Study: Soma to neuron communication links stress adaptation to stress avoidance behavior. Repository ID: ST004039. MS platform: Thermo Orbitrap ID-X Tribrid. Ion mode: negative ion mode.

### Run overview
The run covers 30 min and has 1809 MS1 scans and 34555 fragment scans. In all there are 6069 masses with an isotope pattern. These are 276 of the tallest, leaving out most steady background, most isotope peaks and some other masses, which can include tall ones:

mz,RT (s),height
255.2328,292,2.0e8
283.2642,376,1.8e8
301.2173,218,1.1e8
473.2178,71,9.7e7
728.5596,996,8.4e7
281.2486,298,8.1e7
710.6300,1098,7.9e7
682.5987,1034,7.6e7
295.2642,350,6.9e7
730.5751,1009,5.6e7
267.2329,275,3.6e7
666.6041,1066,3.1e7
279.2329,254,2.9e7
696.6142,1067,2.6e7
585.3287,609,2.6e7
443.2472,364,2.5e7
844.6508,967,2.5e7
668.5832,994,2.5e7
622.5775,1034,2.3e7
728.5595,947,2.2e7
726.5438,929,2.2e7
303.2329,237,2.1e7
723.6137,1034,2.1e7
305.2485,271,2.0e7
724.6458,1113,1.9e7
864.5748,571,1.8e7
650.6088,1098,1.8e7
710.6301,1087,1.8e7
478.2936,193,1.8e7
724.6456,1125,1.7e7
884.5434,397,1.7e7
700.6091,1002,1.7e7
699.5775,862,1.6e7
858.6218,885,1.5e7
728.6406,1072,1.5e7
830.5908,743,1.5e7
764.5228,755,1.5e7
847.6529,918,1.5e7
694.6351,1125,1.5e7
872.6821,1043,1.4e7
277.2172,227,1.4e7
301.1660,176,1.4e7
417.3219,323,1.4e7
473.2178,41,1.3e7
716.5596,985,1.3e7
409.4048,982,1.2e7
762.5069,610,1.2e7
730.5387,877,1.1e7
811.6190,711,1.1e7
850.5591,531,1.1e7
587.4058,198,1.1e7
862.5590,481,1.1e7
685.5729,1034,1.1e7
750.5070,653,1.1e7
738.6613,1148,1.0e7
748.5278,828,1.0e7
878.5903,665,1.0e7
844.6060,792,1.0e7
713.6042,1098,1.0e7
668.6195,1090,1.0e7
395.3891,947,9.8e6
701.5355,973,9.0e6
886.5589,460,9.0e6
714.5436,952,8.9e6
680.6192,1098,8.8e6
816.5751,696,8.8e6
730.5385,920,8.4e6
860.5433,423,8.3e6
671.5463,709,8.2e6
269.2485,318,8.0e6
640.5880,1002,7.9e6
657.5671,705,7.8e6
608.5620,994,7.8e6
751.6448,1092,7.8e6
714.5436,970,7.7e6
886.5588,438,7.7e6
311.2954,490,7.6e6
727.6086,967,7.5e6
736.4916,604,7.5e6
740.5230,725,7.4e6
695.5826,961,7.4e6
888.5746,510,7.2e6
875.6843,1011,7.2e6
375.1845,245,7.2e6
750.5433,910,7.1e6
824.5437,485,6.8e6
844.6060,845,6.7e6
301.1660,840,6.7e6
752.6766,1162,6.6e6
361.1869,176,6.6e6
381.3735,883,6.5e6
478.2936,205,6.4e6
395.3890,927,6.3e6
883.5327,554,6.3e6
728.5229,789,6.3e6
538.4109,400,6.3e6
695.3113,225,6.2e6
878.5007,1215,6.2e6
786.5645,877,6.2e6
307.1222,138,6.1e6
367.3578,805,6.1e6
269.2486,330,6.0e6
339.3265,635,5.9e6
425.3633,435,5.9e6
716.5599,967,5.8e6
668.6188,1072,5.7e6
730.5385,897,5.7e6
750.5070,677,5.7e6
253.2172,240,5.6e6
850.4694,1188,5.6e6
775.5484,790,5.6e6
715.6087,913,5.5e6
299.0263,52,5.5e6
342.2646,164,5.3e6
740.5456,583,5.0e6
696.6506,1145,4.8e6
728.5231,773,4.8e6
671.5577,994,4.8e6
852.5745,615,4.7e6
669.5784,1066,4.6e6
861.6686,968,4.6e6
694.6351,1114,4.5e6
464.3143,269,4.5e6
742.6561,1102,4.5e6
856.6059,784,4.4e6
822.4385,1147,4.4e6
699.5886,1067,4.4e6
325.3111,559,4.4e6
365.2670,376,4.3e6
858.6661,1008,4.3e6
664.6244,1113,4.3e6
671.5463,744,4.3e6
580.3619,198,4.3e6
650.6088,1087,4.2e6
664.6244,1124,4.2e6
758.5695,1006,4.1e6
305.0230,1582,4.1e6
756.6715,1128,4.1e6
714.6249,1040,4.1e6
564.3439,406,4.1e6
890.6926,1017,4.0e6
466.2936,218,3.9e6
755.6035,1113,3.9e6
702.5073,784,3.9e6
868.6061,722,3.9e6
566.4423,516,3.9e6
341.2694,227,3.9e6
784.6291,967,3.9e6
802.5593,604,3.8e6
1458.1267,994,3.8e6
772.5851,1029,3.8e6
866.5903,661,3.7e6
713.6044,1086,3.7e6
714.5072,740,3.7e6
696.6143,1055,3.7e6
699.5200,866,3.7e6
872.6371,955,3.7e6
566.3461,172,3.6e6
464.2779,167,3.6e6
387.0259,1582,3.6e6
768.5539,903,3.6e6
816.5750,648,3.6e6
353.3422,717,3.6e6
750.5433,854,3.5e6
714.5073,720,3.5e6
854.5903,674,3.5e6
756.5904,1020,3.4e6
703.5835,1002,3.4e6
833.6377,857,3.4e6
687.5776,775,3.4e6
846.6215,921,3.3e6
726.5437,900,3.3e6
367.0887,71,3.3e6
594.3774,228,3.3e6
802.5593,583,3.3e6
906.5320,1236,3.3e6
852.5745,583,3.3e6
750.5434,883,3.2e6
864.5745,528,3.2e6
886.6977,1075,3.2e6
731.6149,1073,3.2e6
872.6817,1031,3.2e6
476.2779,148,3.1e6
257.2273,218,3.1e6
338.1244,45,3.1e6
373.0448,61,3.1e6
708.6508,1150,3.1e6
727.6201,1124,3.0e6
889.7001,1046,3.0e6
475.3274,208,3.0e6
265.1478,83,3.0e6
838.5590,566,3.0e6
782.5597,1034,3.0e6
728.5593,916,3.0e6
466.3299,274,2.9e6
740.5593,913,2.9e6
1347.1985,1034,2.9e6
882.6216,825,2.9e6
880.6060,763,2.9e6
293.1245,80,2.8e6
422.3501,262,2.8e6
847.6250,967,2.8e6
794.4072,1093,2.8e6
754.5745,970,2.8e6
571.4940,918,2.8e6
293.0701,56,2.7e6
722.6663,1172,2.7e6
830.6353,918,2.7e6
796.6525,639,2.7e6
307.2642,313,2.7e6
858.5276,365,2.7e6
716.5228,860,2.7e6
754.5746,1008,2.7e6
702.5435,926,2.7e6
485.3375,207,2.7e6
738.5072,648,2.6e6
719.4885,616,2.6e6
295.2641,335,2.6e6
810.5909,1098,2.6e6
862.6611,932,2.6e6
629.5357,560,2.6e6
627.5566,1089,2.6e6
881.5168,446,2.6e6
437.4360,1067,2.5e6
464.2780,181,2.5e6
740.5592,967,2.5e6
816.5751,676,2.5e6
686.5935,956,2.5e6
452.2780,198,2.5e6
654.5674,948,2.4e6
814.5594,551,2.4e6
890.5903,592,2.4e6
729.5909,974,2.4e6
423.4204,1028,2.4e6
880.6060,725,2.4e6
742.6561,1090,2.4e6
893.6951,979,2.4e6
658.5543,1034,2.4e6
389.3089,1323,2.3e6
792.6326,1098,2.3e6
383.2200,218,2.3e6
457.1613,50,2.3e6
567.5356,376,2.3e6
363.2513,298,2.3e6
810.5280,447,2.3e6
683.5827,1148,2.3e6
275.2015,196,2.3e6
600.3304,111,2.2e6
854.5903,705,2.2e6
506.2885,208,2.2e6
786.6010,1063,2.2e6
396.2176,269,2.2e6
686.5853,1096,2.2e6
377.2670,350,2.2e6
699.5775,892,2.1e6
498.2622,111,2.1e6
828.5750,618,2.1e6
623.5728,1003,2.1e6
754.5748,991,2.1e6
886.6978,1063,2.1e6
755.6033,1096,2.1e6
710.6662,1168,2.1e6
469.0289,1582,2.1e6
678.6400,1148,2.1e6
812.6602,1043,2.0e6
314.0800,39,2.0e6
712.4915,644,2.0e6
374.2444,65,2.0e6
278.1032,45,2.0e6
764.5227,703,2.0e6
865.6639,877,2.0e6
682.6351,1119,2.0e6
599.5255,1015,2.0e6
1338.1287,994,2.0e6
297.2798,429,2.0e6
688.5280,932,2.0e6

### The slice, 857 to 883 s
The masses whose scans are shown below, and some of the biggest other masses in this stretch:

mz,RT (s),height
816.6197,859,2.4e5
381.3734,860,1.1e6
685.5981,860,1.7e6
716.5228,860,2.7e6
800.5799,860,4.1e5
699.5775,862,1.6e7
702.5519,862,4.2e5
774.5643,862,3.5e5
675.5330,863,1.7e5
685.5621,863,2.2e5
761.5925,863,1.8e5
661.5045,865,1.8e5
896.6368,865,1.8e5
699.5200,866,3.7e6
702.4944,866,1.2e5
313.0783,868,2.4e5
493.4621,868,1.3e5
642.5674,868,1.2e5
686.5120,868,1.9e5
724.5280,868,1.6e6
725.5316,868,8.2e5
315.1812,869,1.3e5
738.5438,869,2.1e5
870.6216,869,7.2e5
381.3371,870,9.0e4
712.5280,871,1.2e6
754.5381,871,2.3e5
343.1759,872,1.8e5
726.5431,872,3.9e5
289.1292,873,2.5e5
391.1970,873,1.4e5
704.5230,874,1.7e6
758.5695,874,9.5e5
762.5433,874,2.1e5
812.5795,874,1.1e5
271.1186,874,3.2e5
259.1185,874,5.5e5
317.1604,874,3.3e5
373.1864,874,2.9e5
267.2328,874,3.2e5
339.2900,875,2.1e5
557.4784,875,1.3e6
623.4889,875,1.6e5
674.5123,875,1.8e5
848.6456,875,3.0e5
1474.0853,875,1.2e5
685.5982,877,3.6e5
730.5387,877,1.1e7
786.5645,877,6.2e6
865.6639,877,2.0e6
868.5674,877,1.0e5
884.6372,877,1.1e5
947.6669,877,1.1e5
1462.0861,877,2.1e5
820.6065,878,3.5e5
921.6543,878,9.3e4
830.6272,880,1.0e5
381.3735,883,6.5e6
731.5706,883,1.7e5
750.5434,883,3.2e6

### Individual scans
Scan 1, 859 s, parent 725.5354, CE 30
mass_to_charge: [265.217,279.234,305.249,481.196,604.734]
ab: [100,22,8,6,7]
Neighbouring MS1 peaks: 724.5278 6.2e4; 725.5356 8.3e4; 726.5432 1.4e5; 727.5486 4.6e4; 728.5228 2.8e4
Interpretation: Not annotated.

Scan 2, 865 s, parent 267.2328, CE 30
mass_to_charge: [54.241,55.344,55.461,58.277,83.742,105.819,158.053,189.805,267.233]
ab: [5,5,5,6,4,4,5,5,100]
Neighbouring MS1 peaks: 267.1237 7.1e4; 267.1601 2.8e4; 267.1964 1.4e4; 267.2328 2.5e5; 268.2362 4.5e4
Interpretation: Tentative composition C17H31O2-. Possibly formed in the source.

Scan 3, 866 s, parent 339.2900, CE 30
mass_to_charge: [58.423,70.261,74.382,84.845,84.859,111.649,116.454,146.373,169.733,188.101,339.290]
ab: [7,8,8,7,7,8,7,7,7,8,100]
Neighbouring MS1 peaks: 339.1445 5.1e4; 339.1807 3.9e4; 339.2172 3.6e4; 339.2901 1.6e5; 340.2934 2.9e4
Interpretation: Tentative composition C21H39O3-. This scan alone may not settle the call. The spectrum may be mixed.

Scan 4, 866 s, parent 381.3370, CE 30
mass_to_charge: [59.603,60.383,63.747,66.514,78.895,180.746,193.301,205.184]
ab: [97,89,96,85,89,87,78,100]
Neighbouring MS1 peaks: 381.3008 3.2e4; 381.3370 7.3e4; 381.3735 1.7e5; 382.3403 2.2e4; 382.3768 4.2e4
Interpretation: Tentative composition C24H45O3-. This scan alone may not settle the call. The spectrum may be mixed.

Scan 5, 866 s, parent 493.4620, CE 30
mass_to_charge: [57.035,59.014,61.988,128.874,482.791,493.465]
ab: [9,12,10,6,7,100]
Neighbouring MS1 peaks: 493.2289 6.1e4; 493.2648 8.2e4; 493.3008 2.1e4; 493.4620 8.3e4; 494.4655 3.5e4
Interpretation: Tentative composition C32H61O3-. This scan alone may not settle the call. The spectrum may be mixed.

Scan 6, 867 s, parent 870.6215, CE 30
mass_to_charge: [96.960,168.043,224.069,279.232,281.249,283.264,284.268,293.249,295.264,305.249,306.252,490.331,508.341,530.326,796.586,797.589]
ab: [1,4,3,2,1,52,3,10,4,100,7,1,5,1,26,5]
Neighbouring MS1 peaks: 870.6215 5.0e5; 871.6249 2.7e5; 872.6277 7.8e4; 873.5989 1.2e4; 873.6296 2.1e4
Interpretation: PC 18:0_20:3, C46H86NO8P, [M+CH3COO]-; phosphatidylcholine by its class-specific fragments.
Peak formulas, by exact mass:
- m/z 283.264 C18H35O2-
- m/z 293.249 C19H33O2-
- m/z 295.264 C19H35O2-
- m/z 305.249 C20H33O2-
- m/z 508.341 C25H51NO7P-
- m/z 796.586 C45H83NO8P- (C3H6O2 lost)

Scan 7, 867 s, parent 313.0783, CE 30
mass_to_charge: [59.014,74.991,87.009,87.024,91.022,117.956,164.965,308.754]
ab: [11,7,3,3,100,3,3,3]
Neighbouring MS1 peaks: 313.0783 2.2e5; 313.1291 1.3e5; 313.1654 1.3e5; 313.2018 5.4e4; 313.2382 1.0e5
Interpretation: Candidate ion formulas, none certain: C11H21O6S2-, score 0.48. The spectrum may be mixed.

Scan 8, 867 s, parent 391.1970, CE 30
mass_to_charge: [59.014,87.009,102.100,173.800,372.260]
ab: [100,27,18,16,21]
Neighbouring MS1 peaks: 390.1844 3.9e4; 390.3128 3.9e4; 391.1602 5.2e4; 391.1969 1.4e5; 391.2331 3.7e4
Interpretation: Tentative composition C18H31O9-.
Peak formulas, by exact mass:
- m/z 59.014 C2H3O2-
- m/z 87.009 C3H3O3-

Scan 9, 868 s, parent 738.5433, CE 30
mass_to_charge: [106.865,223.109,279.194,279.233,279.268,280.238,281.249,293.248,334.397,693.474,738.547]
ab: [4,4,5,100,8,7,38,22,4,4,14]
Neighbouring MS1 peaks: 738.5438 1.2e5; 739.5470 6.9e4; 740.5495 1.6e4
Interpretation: Tentative composition C42H77NO7P-.
Peak formulas, by exact mass:
- m/z 279.233 C18H31O2-
- m/z 279.268 C19H35O-
- m/z 281.249 C18H33O2-
- m/z 293.248 C19H33O2-
- m/z 738.547 C42H77NO7P- precursor

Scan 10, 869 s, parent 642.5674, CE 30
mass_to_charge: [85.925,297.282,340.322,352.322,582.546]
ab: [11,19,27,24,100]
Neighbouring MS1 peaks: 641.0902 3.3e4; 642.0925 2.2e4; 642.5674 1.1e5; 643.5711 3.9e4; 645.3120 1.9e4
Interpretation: The ion is C38H76NO6-. Likely class: Sphingolipids.
Peak formulas, by exact mass:
- m/z 340.322 C21H42NO2-
- m/z 352.322 C22H42NO2-
- m/z 582.546 C36H72NO4- (C2H4O2 lost)

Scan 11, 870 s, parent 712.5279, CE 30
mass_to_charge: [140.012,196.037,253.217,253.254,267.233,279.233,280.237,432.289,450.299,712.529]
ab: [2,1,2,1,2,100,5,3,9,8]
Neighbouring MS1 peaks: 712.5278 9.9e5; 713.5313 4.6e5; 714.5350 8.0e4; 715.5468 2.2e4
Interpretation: Ion C40H75NO7P-, likely [M-H]- of C40H76NO7P; structure open. Likely class: Glycerophospholipids.
Peak formulas, by exact mass:
- m/z 279.233 C18H31O2-
- m/z 450.299 C22H45NO6P-
- m/z 712.529 C40H75NO7P- precursor

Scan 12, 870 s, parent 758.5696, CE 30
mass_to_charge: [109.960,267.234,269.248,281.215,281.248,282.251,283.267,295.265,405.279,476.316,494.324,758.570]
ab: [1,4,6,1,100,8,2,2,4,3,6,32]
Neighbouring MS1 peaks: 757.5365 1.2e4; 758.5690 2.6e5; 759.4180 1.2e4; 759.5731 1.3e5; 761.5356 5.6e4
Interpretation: The ion is C42H81NO8P-. Likely class: Glycerophospholipids.
Peak formulas, by exact mass:
- m/z 269.248 C17H33O2-
- m/z 281.248 C18H33O2-
- m/z 405.279 C28H37O2-
- m/z 494.324 C24H49NO7P-
- m/z 758.570 C42H81NO8P- precursor

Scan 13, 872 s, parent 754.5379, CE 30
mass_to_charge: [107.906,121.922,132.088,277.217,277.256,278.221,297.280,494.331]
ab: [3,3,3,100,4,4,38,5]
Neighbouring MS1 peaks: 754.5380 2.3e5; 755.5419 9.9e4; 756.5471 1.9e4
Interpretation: Ion C42H77NO8P-, likely [M-H]- of C42H78NO8P; structure open. Likely class: Glycerophospholipids.
Peak formulas, by exact mass:
- m/z 277.217 C18H29O2-
- m/z 297.280 C19H37O2-

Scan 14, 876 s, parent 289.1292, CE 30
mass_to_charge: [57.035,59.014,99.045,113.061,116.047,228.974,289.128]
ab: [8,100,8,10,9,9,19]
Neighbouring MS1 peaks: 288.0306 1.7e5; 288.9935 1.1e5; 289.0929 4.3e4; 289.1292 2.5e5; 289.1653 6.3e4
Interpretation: Tentative composition C13H21O7-.
Peak formulas, by exact mass:
- m/z 57.035 C3H5O-
- m/z 59.014 C2H3O2-
- m/z 99.045 C5H7O2-
- m/z 113.061 C6H9O2-
- m/z 289.128 C13H21O7- precursor

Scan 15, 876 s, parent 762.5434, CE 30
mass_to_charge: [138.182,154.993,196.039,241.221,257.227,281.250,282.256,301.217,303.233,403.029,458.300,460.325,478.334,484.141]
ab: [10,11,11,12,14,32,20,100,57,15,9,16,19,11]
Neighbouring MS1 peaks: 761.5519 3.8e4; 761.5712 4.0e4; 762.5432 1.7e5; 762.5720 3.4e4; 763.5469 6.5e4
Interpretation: Ion C44H77NO7P-, likely [M-H]- of C44H78NO7P; structure open. Likely class: Glycerophospholipids.
Peak formulas, by exact mass:
- m/z 257.227 C19H29-
- m/z 301.217 C20H29O2-
- m/z 303.233 C20H31O2-

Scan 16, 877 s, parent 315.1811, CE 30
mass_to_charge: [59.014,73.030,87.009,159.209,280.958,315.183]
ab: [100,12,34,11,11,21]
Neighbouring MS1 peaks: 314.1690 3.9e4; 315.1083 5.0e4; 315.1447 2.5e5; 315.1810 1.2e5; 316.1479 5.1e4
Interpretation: The ion is C16H27O6-.
Peak formulas, by exact mass:
- m/z 59.014 C2H3O2-
- m/z 73.030 C3H5O2-
- m/z 87.009 C3H3O3-
- m/z 315.183 C16H27O6- precursor

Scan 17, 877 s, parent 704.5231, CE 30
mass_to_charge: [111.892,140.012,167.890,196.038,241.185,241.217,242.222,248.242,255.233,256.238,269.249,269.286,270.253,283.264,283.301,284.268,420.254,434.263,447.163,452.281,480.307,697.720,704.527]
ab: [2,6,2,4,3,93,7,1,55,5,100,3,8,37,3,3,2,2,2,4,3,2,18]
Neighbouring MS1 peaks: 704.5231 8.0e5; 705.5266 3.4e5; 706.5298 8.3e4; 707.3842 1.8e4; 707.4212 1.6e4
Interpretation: Fragments are those of a phosphatidylethanolamine. Mass fits PE 33:0, C38H76NO8P, as [M-H]-.
Peak formulas, by exact mass:
- m/z 140.012 C2H7NO4P-
- m/z 241.217 C15H29O2-
- m/z 255.233 C16H31O2-
- m/z 269.249 C17H33O2-
- m/z 283.264 C18H35O2-
- m/z 704.527 C38H75NO8P- precursor

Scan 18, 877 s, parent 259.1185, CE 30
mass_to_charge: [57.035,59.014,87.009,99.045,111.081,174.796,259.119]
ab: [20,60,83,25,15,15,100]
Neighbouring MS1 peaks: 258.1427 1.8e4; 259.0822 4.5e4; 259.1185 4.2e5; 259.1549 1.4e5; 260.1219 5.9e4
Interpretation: The ion is C12H19O6-.
Peak formulas, by exact mass:
- m/z 57.035 C3H5O-
- m/z 59.014 C2H3O2-
- m/z 87.009 C3H3O3-
- m/z 99.045 C5H7O2-
- m/z 111.081 C7H11O-
- m/z 259.119 C12H19O6- precursor

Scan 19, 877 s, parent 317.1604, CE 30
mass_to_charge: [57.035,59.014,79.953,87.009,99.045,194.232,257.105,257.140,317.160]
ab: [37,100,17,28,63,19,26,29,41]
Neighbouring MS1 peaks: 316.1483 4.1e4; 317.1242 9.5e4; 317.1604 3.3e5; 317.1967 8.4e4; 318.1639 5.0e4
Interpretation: The ion is C15H25O7-.
Peak formulas, by exact mass:
- m/z 57.035 C3H5O-
- m/z 59.014 C2H3O2-
- m/z 87.009 C3H3O3-
- m/z 99.045 C5H7O2-
- m/z 257.140 C13H21O5- (C2H4O2 lost)
- m/z 317.160 C15H25O7- precursor

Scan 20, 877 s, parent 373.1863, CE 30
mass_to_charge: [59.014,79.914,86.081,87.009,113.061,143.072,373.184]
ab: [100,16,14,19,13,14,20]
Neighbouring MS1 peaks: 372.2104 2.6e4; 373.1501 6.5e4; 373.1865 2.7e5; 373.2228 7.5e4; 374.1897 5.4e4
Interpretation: The ion is C18H29O8-.
Peak formulas, by exact mass:
- m/z 59.014 C2H3O2-
- m/z 87.009 C3H3O3-
- m/z 113.061 C6H9O2-
- m/z 373.184 C18H29O8- precursor

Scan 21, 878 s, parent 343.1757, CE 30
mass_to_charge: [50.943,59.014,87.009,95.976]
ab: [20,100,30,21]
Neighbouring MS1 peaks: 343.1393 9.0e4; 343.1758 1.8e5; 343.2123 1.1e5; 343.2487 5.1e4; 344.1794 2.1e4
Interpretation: The ion is C17H27O7-.
Peak formulas, by exact mass:
- m/z 59.014 C2H3O2-
- m/z 87.009 C3H3O3-

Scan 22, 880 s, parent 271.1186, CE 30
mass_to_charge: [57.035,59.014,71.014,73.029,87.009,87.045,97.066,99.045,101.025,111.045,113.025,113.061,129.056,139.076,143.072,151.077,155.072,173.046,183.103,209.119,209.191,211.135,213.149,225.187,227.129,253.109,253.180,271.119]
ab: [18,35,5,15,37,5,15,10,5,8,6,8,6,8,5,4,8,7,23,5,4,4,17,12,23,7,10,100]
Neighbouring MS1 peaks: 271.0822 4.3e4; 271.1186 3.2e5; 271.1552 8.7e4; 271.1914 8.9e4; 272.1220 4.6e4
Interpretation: The ion is C13H19O6-.
Peak formulas, by exact mass:
- m/z 57.035 C3H5O-
- m/z 59.014 C2H3O2-
- m/z 71.014 C3H3O2-
- m/z 73.029 C3H5O2-
- m/z 87.009 C3H3O3-
- m/z 87.045 C4H7O2-
- m/z 97.066 C6H9O-
- m/z 99.045 C5H7O2-
- m/z 101.025 C4H5O3-
- m/z 111.045 C6H7O2-
- m/z 113.025 C5H5O3-
- m/z 113.061 C6H9O2-
- m/z 129.056 C6H9O3-
- m/z 139.076 C8H11O2-
- m/z 143.072 C7H11O3-
- m/z 151.077 C9H11O2-
- m/z 155.072 C8H11O3-
- m/z 173.046 C7H9O5- (C6H10O lost)
- m/z 183.103 C10H15O3- (C3H4O3 lost)
- m/z 209.119 C12H17O3- (CH2O3 lost)
- m/z 227.129 C12H19O4- (CO2 lost)
- m/z 271.119 C13H19O6- precursor

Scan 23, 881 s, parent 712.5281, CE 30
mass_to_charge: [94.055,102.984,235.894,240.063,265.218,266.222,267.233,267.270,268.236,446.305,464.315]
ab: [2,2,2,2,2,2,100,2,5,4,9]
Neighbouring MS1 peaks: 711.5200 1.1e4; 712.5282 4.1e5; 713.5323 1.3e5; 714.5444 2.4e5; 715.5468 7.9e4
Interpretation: Tentative composition C40H75NO7P-.
Peak formulas, by exact mass:
- m/z 267.233 C17H31O2-
- m/z 464.315 C23H47NO6P-

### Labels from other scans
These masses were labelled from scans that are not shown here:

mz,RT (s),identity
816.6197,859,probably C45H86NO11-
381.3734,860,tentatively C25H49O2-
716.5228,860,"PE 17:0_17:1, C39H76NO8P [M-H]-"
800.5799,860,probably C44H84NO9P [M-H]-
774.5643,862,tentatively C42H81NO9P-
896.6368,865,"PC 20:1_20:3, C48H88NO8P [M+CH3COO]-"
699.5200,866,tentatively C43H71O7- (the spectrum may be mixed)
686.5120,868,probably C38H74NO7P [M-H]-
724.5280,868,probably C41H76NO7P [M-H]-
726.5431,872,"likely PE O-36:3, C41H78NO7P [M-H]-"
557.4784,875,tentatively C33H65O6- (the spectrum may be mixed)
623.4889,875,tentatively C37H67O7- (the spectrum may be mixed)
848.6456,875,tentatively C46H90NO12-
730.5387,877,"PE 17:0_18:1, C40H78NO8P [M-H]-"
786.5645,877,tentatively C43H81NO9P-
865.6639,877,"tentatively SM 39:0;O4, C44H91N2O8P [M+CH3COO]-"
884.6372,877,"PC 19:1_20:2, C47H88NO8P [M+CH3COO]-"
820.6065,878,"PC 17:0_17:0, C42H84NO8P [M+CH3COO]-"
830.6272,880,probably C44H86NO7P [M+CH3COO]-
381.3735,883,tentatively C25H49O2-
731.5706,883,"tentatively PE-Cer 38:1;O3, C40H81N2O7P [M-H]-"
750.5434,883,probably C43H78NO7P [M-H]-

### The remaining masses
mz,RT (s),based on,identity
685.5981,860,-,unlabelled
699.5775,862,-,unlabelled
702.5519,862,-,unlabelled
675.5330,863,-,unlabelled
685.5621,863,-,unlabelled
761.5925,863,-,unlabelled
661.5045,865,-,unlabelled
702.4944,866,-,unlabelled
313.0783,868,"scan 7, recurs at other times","unlabelled (perhaps background, or a peak's tail)"
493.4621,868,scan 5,tentatively C32H61O3- (the spectrum may be mixed)
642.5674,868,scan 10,C38H76NO6-
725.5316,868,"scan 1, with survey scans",probably an isotope peak of 724.5280
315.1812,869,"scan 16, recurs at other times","C16H27O6- (perhaps background, or a peak's tail)"
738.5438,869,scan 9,tentatively C42H77NO7P-
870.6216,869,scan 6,"PC 18:0_20:3, C46H86NO8P [M+CH3COO]-"
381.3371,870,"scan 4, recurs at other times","tentatively C24H45O3- (the spectrum may be mixed) (perhaps background, or a peak's tail)"
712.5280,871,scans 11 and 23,probably C40H76NO7P [M-H]-
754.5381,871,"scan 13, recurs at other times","probably C42H78NO8P [M-H]- (perhaps background, or a peak's tail)"
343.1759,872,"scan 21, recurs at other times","C17H27O7- (perhaps background, or a peak's tail)"
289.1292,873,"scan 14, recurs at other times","tentatively C13H21O7- (perhaps background, or a peak's tail)"
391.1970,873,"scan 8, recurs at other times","tentatively C18H31O9- (perhaps background, or a peak's tail)"
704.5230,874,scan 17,"PE 33:0, C38H76NO8P [M-H]-"
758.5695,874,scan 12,C42H81NO8P-
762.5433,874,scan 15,probably C44H78NO7P [M-H]-
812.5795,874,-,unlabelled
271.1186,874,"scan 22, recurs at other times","C13H19O6- (perhaps background, or a peak's tail)"
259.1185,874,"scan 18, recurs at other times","C12H19O6- (perhaps background, or a peak's tail)"
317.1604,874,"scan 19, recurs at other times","C15H25O7- (perhaps background, or a peak's tail)"
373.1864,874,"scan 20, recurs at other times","C18H29O8- (perhaps background, or a peak's tail)"
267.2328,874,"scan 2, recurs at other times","tentatively C17H31O2- (perhaps background, or a peak's tail)"
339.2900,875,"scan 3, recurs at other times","tentatively C21H39O3- (the spectrum may be mixed) (perhaps background, or a peak's tail)"
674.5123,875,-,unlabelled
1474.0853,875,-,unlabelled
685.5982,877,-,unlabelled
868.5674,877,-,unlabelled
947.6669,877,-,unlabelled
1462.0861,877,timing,probably [2M-H]- of the molecule that gives 730.5387 (PE 17:0_18:1)
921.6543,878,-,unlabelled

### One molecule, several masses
- At 877 s, 2 masses probably come from one molecule, PE 17:0_18:1 (C40H78NO8P): 730.5387 [M-H]- and 1462.0861 [2M-H]-.